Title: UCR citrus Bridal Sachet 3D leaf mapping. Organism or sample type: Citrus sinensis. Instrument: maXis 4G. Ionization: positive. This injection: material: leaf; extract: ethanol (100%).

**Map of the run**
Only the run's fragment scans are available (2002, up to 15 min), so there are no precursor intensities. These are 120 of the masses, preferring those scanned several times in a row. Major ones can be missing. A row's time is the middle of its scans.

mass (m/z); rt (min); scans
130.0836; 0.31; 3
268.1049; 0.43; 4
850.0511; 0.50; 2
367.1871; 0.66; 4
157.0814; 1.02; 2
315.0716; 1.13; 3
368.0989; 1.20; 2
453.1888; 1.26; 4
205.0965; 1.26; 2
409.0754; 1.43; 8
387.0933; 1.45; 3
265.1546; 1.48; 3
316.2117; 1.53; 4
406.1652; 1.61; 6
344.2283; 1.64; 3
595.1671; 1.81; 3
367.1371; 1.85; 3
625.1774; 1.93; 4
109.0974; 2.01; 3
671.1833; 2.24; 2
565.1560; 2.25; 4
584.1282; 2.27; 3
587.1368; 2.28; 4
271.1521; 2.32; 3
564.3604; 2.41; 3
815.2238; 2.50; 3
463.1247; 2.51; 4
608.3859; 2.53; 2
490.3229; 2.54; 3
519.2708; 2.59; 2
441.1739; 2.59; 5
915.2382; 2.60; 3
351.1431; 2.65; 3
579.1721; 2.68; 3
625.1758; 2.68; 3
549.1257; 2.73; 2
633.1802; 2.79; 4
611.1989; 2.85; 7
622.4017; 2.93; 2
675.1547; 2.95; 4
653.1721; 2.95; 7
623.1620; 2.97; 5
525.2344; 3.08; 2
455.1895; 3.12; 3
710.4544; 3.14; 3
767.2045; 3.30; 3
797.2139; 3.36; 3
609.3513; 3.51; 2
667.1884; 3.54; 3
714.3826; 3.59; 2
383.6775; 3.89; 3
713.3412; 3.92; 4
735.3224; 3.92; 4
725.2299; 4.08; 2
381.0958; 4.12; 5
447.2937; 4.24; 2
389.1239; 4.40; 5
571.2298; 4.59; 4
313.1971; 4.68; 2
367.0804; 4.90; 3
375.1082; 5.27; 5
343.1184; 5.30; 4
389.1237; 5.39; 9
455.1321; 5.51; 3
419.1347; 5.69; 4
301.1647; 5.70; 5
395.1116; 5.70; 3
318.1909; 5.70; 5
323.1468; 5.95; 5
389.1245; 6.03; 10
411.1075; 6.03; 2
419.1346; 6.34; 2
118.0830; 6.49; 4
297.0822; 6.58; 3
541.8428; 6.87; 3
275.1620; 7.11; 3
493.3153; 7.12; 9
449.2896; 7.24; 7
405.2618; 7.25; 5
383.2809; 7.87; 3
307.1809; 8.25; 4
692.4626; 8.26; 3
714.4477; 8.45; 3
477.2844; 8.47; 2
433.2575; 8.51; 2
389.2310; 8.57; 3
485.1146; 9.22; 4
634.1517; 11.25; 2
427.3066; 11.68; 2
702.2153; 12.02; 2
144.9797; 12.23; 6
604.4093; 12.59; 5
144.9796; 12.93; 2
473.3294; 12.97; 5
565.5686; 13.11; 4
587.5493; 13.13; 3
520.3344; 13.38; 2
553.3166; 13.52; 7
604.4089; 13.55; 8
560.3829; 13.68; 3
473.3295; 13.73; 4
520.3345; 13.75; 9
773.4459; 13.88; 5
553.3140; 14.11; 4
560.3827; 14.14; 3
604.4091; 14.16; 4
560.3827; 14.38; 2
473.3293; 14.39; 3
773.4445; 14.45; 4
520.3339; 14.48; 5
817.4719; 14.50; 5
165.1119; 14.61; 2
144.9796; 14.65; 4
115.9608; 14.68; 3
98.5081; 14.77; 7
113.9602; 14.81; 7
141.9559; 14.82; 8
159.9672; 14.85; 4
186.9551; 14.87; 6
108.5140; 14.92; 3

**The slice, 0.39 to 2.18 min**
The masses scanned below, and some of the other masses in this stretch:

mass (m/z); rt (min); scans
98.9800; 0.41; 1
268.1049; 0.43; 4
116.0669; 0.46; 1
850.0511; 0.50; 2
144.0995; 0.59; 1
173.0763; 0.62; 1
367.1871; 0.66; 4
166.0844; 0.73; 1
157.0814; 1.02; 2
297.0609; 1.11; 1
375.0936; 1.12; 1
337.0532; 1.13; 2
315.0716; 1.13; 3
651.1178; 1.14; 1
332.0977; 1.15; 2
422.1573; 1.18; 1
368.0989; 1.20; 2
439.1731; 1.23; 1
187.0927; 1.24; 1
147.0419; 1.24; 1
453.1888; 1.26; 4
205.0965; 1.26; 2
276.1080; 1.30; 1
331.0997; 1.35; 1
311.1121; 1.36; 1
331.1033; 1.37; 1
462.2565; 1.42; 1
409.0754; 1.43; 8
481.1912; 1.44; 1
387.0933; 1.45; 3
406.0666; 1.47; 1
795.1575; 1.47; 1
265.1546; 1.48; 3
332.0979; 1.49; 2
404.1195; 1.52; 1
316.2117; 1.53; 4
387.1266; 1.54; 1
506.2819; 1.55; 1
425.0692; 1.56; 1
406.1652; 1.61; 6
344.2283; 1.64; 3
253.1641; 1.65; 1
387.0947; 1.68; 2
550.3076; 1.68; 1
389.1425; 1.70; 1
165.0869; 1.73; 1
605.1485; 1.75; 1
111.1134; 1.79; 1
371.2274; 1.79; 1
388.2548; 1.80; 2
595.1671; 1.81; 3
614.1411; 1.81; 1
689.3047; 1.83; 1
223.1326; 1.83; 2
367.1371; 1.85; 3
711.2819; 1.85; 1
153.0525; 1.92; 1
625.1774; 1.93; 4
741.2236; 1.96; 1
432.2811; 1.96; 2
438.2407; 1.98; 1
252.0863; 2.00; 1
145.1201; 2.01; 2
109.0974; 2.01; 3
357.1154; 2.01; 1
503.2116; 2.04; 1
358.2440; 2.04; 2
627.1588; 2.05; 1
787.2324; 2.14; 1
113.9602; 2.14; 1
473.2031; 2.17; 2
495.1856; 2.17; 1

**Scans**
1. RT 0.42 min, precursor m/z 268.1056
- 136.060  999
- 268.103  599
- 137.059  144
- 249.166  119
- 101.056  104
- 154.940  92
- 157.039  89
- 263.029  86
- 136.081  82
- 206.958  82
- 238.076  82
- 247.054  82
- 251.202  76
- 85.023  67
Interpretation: [M+H]+ of C10H13N5O4, probably Adenosine, Nc1ncnc2c1ncn2C1OC(CO)C(O)C1O. This scan alone may not settle the call. Confidence 0.71.
Structure candidates for C10H13N5O4 [M+H]+, most likely first:
- 0.71 Adenosine, Nc1ncnc2c1ncn2C1OC(CO)C(O)C1O
- 0.29 something else
Peaks:
- 136.060: C4H10NO4+ (C6H4N4 lost)
- 157.039: C9H5N2O+
- 268.103: precursor

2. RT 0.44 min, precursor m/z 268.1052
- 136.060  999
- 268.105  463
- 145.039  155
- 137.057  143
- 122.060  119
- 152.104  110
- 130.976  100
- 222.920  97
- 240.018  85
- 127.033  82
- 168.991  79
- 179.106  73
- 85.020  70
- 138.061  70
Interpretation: Composition C10H14N5O4+; not identified further. This scan alone may not settle the call. Confidence 0.95.
Structure candidates for C10H13N5O4 [M+H]+, most likely first:
- 0.27 Adenosine, Nc1ncnc2c1ncn2C1OC(CO)C(O)C1O
- 0.73 something else
Peaks:
- 122.060: C7H8NO+ (C3H6N4O3 lost)
- 145.039: C8H5N2O+ (C2H9N3O3 lost)
- 268.105: precursor

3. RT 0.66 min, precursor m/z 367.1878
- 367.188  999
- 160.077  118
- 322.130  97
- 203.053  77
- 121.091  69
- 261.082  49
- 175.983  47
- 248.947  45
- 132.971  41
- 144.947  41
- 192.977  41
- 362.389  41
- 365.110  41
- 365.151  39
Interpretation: Composition C18H27N2O6+; not identified further. This scan alone may not settle the call.

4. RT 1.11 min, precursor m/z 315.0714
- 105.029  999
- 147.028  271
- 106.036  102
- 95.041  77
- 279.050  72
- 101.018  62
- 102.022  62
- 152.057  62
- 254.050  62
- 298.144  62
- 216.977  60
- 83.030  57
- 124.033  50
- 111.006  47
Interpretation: Best ion formula, uncertain: C14H11N4O5+. This scan alone may not settle the call. Confidence 0.72.
Peaks:
- 105.029: C2H5N2O3+

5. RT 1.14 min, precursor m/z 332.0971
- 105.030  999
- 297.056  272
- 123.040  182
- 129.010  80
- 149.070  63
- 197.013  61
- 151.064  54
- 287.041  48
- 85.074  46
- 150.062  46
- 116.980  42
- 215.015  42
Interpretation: Composition C13H18NO9+; not identified further. This scan alone may not settle the call. Some main peaks are unassigned, so the spectrum may be mixed.

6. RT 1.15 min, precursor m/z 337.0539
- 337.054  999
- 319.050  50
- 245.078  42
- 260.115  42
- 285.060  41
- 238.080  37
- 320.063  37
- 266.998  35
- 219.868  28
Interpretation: Composition C13H14NaO9+; not identified further. Another ion of the same compound would help confirm this.

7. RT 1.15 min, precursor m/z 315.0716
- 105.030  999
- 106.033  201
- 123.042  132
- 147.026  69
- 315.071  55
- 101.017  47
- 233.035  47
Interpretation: Composition C13H15O9+; not identified further. Another ion of the same compound would help confirm this. Some main peaks are unassigned, so the spectrum may be mixed.

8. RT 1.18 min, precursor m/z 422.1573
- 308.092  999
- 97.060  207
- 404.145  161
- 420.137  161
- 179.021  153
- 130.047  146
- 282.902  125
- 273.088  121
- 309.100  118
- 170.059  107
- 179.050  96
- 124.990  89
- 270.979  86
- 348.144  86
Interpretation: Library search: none. No formula scored well. Mass differences fit H2O to 404.145.

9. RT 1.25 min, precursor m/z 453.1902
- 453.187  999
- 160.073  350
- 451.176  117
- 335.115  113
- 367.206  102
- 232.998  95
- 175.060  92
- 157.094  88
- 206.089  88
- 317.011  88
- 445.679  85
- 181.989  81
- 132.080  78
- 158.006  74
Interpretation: Best ion formula, uncertain: C21H29N2O9+. This scan alone may not settle the call.

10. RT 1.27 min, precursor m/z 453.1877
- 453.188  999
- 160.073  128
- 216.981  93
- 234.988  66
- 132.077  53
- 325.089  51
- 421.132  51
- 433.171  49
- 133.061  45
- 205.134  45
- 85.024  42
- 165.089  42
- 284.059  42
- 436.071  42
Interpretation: Likely formula C21H28N2O9 ([M+H]+, ion C21H29N2O9+). This scan alone may not settle the call. Confidence 0.90.
Structure candidates for C21H28N2O9 [M+H]+, most likely first:
- 0.10 CN(C)CCc1c[nH]c2ccc(OC3OC(COC(=O)CC(=O)O)C(O)C(O)C3O)cc12 (in silico)
- 0.05 CN(C)CCc1c[nH]c2cccc(OC3OC(COC(=O)CC(=O)O)C(O)C(O)C3O)c12 (in silico)
- 0.85 something else
Peaks:
- 133.061: C4H9N2O3+
- 205.134: C12H17N2O+
- 325.089: C15H17O8+ (C6H12N2O lost)
- 453.188: precursor

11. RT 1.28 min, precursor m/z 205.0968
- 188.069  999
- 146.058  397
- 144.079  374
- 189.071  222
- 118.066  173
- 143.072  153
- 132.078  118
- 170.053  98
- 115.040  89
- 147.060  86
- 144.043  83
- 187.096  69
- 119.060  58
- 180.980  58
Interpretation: [M+H]+ of C11H12N2O2, probably Tryptophan, NC(Cc1c[nH]c2ccccc12)C(=O)O. Confidence 0.87. Likely class: Indoles and derivatives. This scan alone may not settle the call.
Structure candidates for C11H12N2O2 [M+H]+, most likely first:
- 0.87 Tryptophan, NC(Cc1c[nH]c2ccccc12)C(=O)O
- 0.13 something else
Peaks:
- 118.066: C8H8N+ (*c1c[nH]c2ccccc12)
- 119.060: C7H7N2+ (C4H6O2 lost)
- 144.043: C9H6NO+ (C2H7NO lost)
- 144.079: C10H10N+ (CH3NO2 lost)
- 188.069: C11H10NO2+ (NH3 lost)

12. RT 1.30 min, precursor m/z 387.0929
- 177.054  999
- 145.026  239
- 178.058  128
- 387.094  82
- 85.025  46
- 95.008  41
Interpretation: Likely formula C16H18O11 ([M+H]+, ion C16H19O11+). This scan alone may not settle the call. Confidence 0.92.
Structure candidates for C16H18O11 [M+H]+, most likely first:
- 0.26 O-Feruloylgalactaric acid, COc1cc(C=CC(=O)OC(C(=O)O)C(O)C(O)C(O)C(=O)O)ccc1O
- 0.74 something else
Peaks:
- 177.054: C10H9O3+
- 387.094: precursor

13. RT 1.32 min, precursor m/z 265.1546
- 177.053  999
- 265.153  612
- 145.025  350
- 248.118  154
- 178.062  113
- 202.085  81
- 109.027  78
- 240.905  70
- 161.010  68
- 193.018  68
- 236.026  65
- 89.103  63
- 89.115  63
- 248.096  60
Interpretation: Tentatively Feruloylputrescine, COc1cc(C=CC(=O)NCCCCN)ccc1O or a related isomer (C14H20N2O3, [M+H]+). This scan alone may not settle the call. Confidence 0.54.
Structure candidates for C14H20N2O3 [M+H]+, most likely first:
- 0.34 Feruloylputrescine, COc1cc(C=CC(=O)NCCCCN)ccc1O
- 0.05 COc1ccc(C=CC(=O)NCCCCN)cc1O
- 0.61 something else
Peaks:
- 109.027: C6H5O2+ (C8H16N2O lost)
- 177.053: C10H9O3+ (C4H12N2 lost)
- 202.085: C12H12NO2+
- 265.153: precursor

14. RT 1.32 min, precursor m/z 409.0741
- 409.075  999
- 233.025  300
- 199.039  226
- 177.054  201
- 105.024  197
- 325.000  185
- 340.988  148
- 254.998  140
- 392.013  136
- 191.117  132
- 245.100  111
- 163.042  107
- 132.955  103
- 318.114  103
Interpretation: Appears at about the same time as scan 12, and together they fit one molecule, C16H18O11, as [M+H]+ there and [M+Na]+ here. The ion is then C16H18NaO11+.

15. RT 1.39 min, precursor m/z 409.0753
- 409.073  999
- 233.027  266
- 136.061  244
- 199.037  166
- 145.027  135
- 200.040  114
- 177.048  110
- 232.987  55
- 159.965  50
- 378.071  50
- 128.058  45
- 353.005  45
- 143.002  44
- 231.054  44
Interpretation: Elutes with scan 12, and together they fit one molecule, C16H18O11, as [M+H]+ there and [M+Na]+ here. The ion is then C16H18NaO11+.

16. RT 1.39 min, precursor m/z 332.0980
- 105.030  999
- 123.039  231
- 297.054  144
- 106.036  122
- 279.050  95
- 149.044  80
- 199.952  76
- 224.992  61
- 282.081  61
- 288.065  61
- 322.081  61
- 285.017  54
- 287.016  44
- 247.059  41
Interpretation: Composition C13H18NO9+; not identified further. This scan alone may not settle the call. Some main peaks are unassigned, so the spectrum may be mixed.

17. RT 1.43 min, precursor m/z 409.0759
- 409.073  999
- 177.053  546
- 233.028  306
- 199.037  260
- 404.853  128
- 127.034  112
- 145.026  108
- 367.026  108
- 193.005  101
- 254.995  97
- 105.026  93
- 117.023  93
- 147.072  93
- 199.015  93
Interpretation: Comes out with scan 12, and the two masses fit one molecule, C16H18O11, as [M+H]+ there and [M+Na]+ here. [M+Na]+ of C16H18O11, probably O-Feruloylgalactaric acid, COc1cc(C=CC(=O)OC(C(=O)O)C(O)C(O)C(O)C(=O)O)ccc1O. Confidence 0.80. Likely class: Organooxygen compounds. This scan alone may not settle the call.
Structure candidates for C16H18O11 [M+Na]+, most likely first:
- 0.80 O-Feruloylgalactaric acid, COc1cc(C=CC(=O)OC(C(=O)O)C(O)C(O)C(O)C(=O)O)ccc1O
- 0.20 something else
Peaks:
- 367.026: C13H12NaO11+ (C3H6 lost)
- 409.073: precursor

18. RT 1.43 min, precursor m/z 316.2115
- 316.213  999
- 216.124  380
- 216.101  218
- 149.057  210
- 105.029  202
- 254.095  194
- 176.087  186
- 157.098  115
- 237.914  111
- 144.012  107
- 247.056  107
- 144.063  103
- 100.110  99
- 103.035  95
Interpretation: Best ion formula, uncertain: C16H30NO5+.

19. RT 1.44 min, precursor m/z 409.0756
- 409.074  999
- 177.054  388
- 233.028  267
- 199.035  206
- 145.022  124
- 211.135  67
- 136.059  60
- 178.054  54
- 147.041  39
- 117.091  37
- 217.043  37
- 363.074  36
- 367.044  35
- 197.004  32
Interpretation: Appears at about the same time as scan 12, and the two masses fit one molecule, C16H18O11, as [M+H]+ there and [M+Na]+ here. [M+Na]+ of C16H18O11, probably O-Feruloylgalactaric acid, COc1cc(C=CC(=O)OC(C(=O)O)C(O)C(O)C(O)C(=O)O)ccc1O. Confidence 0.80. Likely class: Organooxygen compounds. This scan alone may not settle the call.
Structure candidates for C16H18O11 [M+Na]+, most likely first:
- 0.80 O-Feruloylgalactaric acid, COc1cc(C=CC(=O)OC(C(=O)O)C(O)C(O)C(O)C(=O)O)ccc1O
- 0.20 something else
Peaks:
- 117.091: C6H13O2+
- 147.041: C7H8NaO2+
- 177.054: C10H9O3+ feruloyl acylium
- 197.004: C6H6NaO6+
- 199.035: C10H8NaO3+
- 233.028: C8H9O8+ (C8H9NaO3 lost)
- 409.074: precursor

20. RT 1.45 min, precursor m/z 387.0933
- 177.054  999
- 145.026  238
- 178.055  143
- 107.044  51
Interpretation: Appears at about the same time as scan 17, and the two masses fit one molecule, C16H18O11, as [M+Na]+ there and [M+H]+ here. So this ion is probably C16H19O11+.
Structure candidates for C16H18O11 [M+H]+, most likely first:
- 0.26 O-Feruloylgalactaric acid, COc1cc(C=CC(=O)OC(C(=O)O)C(O)C(O)C(O)C(=O)O)ccc1O
- 0.74 something else
Peaks:
- 177.054: C10H9O3+

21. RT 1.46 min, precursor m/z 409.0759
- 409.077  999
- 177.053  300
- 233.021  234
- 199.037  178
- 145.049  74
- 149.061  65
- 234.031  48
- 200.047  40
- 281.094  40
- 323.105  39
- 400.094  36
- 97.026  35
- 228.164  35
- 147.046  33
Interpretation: Comes out with scan 12, and together they fit one molecule, C16H18O11, as [M+H]+ there and [M+Na]+ here. [M+Na]+ of C16H18O11, probably O-Feruloylgalactaric acid, COc1cc(C=CC(=O)OC(C(=O)O)C(O)C(O)C(O)C(=O)O)ccc1O. This scan alone may not settle the call. Confidence 0.80.
Structure candidates for C16H18O11 [M+Na]+, most likely first:
- 0.80 O-Feruloylgalactaric acid, COc1cc(C=CC(=O)OC(C(=O)O)C(O)C(O)C(O)C(=O)O)ccc1O
- 0.20 something else
Peaks:
- 97.026: C3H6NaO2+
- 145.049: C6H9O4+
- 409.077: precursor

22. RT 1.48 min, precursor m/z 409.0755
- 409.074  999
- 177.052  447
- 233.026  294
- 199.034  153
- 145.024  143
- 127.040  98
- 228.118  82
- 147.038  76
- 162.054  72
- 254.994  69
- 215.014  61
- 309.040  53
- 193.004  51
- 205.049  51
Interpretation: Comes out with scan 12, and together they fit one molecule, C16H18O11, as [M+H]+ there and [M+Na]+ here. [M+Na]+ of C16H18O11, probably O-Feruloylgalactaric acid, COc1cc(C=CC(=O)OC(C(=O)O)C(O)C(O)C(O)C(=O)O)ccc1O. Confidence 0.80. Likely class: Organooxygen compounds. This scan alone may not settle the call.
Structure candidates for C16H18O11 [M+Na]+, most likely first:
- 0.80 O-Feruloylgalactaric acid, COc1cc(C=CC(=O)OC(C(=O)O)C(O)C(O)C(O)C(=O)O)ccc1O
- 0.20 something else
Peaks:
- 177.052: C8H10NaO3+
- 199.034: C10H8NaO3+
- 205.049: C11H9O4+
- 215.014: C6H8NaO7+ (C10H10O4 lost)
- 309.040: C8H14NaO11+ (C8H4 lost)
- 409.074: precursor

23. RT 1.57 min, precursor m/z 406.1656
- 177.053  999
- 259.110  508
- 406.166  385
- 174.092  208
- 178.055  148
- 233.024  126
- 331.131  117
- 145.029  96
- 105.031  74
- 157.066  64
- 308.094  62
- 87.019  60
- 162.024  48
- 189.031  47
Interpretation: Best ion formula, uncertain: C24H24NO5+. This scan alone may not settle the call. Confidence 0.82.
Peaks:
- 145.029: C9H5O2+
- 174.092: C11H12NO+
- 177.053: C10H9O3+
- 259.110: C19H15O+ (C5H9NO4 lost)
- 331.131: C22H19O3+ (C2H5NO2 lost)
- 406.166: precursor

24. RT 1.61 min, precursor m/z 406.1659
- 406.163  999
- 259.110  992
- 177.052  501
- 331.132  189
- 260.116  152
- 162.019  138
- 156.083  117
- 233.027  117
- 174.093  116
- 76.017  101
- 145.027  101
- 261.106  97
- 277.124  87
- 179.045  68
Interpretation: Best ion formula, uncertain: C24H24NO5+. This scan alone may not settle the call. Confidence 0.82.
Peaks:
- 145.027: C9H5O2+
- 259.110: C19H15O+ (C5H9NO4 lost)
- 331.132: C22H19O3+ (C2H5NO2 lost)
- 406.163: precursor

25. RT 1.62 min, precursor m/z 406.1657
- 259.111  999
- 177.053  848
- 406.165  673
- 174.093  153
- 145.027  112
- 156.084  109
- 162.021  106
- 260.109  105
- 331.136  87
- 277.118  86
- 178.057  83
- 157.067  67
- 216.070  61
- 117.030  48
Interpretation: Best ion formula, uncertain: C24H24NO5+. This scan alone may not settle the call. Confidence 0.82.
Peaks:
- 145.027: C9H5O2+
- 177.053: C10H9O3+
- 259.111: C19H15O+ (C5H9NO4 lost)
- 406.165: precursor

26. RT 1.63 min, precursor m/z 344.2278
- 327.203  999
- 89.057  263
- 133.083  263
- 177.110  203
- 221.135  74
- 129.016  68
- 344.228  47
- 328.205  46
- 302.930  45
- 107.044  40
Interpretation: Composition C14H34NO8+; not identified further. This scan alone may not settle the call.

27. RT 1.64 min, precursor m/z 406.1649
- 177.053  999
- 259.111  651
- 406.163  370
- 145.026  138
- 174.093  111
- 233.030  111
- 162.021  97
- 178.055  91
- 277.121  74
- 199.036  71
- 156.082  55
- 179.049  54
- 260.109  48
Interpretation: Best ion formula, uncertain: C24H24NO5+. This scan alone may not settle the call. Confidence 0.82.
Peaks:
- 145.026: C9H5O2+
- 156.082: C11H10N+
- 177.053: C10H9O3+
- 179.049: C13H7O+
- 259.111: C19H15O+ (C5H9NO4 lost)
- 277.121: C19H17O2+ (C5H7NO3 lost)
- 406.163: precursor

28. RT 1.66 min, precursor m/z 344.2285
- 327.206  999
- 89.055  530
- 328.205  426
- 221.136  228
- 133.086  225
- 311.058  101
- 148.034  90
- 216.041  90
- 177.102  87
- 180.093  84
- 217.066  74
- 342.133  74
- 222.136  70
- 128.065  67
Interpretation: Composition C14H34NO8+; not identified further. This scan alone may not settle the call. Some main peaks are unassigned, so the spectrum may be mixed.

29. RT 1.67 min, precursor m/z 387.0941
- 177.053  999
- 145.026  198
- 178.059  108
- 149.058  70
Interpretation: Likely formula C16H18O11 ([M+H]+, ion C16H19O11+). This scan alone may not settle the call. Confidence 0.92.
Structure candidates for C16H18O11 [M+H]+, most likely first:
- 0.26 O-Feruloylgalactaric acid, COc1cc(C=CC(=O)OC(C(=O)O)C(O)C(O)C(O)C(=O)O)ccc1O
- 0.74 something else
Peaks:
- 149.058: C9H9O2+
- 177.053: C10H9O3+

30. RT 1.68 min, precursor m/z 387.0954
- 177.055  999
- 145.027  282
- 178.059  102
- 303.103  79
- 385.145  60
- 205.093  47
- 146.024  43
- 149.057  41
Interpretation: Likely formula C16H18O11 ([M+H]+, ion C16H19O11+). This scan alone may not settle the call. Confidence 0.90.
Structure candidates for C16H18O11 [M+H]+, most likely first:
- 0.23 O-Feruloylgalactaric acid, COc1cc(C=CC(=O)OC(C(=O)O)C(O)C(O)C(O)C(=O)O)ccc1O
- 0.77 something else
Peaks:
- 145.027: C9H5O2+
- 177.055: C10H9O3+

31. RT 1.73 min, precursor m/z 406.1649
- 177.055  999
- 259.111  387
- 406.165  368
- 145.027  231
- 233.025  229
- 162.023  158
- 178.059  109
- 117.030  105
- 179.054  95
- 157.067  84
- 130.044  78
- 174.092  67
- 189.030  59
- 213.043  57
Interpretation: Best ion formula, uncertain: C24H24NO5+. This scan alone may not settle the call. Confidence 0.80.
Peaks:
- 145.027: C9H5O2+
- 177.055: C10H9O3+
- 259.111: C19H15O+ (C5H9NO4 lost)
- 406.165: precursor

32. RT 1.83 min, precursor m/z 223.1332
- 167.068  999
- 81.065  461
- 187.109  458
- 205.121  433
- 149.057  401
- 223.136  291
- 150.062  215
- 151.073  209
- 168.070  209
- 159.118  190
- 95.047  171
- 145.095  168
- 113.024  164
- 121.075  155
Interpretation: Composition C13H19O3+; not identified further. Some main peaks are unassigned, so the spectrum may be mixed.

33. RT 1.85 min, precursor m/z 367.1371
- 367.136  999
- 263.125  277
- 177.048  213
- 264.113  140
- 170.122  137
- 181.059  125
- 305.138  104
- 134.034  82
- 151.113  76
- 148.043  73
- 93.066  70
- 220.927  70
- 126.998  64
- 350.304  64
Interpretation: Composition C16H24NaO8+; not identified further. This scan alone may not settle the call.

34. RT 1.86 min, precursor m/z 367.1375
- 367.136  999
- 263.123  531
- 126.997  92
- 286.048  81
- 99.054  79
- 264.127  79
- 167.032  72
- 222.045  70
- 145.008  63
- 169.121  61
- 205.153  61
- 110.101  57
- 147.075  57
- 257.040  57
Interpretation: Best ion formula, uncertain: C16H24NaO8+. This scan alone may not settle the call.

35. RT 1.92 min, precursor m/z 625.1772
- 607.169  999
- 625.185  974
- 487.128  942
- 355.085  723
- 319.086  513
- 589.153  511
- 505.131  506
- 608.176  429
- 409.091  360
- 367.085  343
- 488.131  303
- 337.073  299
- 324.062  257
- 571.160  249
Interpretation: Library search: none. Formula candidates: C29H29N4O12+, score 0.17. Mass differences fit H2O to 607.169, 2 H2O to 589.153.

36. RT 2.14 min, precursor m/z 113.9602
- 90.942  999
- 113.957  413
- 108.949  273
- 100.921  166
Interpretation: Reads as inorganic or metal-containing ion. This scan alone may not settle the call. Confidence 0.73.

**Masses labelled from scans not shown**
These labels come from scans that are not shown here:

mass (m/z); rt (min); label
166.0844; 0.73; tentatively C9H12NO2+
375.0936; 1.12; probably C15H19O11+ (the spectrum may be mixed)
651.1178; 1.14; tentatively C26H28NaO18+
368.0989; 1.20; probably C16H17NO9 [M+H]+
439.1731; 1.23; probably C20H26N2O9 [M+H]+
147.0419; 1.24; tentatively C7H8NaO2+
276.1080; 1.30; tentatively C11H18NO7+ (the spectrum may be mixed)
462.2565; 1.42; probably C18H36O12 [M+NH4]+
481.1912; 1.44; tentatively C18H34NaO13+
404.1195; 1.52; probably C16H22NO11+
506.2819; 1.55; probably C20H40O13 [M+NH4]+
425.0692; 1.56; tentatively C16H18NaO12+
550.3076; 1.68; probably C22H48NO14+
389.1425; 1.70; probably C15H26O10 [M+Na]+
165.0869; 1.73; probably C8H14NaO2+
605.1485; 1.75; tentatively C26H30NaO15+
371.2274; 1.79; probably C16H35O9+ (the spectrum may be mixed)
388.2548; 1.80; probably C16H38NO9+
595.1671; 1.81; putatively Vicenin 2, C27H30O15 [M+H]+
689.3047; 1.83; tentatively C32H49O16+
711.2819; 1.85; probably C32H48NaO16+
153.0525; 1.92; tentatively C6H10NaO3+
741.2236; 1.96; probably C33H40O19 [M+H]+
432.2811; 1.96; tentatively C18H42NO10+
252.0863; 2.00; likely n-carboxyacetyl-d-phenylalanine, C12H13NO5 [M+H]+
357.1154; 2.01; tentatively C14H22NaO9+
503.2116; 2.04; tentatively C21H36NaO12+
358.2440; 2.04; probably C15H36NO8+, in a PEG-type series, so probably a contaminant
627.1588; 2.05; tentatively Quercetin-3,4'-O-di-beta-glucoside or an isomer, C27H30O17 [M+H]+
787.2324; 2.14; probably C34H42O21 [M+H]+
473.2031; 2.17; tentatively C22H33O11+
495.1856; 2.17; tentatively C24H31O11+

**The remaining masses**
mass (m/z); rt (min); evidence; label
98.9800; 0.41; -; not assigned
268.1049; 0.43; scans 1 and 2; likely Adenosine, C10H13N5O4 [M+H]+
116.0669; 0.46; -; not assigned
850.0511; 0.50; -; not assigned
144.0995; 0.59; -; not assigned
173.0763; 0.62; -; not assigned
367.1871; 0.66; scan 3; probably C18H27N2O6+
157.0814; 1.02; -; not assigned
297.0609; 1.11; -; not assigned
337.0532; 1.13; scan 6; probably C13H14NaO9+
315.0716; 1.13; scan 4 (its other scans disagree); tentatively C14H11N4O5+
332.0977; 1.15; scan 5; probably C13H18NO9+ (the spectrum may be mixed)
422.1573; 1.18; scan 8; not assigned
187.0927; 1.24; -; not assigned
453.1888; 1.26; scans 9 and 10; probably C21H28N2O9 [M+H]+
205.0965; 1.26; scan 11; likely Tryptophan, C11H12N2O2 [M+H]+
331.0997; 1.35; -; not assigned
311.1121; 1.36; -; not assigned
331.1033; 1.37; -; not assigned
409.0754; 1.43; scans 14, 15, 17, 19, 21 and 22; likely O-Feruloylgalactaric acid, C16H18O11 [M+Na]+
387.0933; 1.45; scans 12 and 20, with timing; probably [M+H]+ of the molecule that gives 409.0754 (likely O-Feruloylgalactaric acid)
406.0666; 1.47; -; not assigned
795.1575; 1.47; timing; probably [2M+Na]+ of the molecule that gives 409.0754 (likely O-Feruloylgalactaric acid)
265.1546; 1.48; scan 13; tentatively Feruloylputrescine or an isomer, C14H20N2O3 [M+H]+
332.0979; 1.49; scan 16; probably C13H18NO9+ (the spectrum may be mixed)
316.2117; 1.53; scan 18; tentatively C16H30NO5+
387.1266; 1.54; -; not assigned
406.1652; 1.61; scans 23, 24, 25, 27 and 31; tentatively C24H24NO5+
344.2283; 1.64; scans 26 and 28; probably C14H34NO8+
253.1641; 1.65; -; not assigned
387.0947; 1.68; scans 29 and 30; probably C16H18O11 [M+H]+
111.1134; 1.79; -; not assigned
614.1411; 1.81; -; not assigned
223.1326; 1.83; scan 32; probably C13H19O3+ (the spectrum may be mixed)
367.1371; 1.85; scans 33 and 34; probably C16H24NaO8+
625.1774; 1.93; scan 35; not assigned
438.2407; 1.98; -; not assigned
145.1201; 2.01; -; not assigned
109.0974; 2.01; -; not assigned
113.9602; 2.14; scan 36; probably an inorganic or metal-containing ion

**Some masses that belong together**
- At 1.43 min, 3 masses probably come from one molecule, likely O-Feruloylgalactaric acid (C16H18O11): 409.0754 [M+Na]+, 387.0933 [M+H]+ and 795.1575 [2M+Na]+.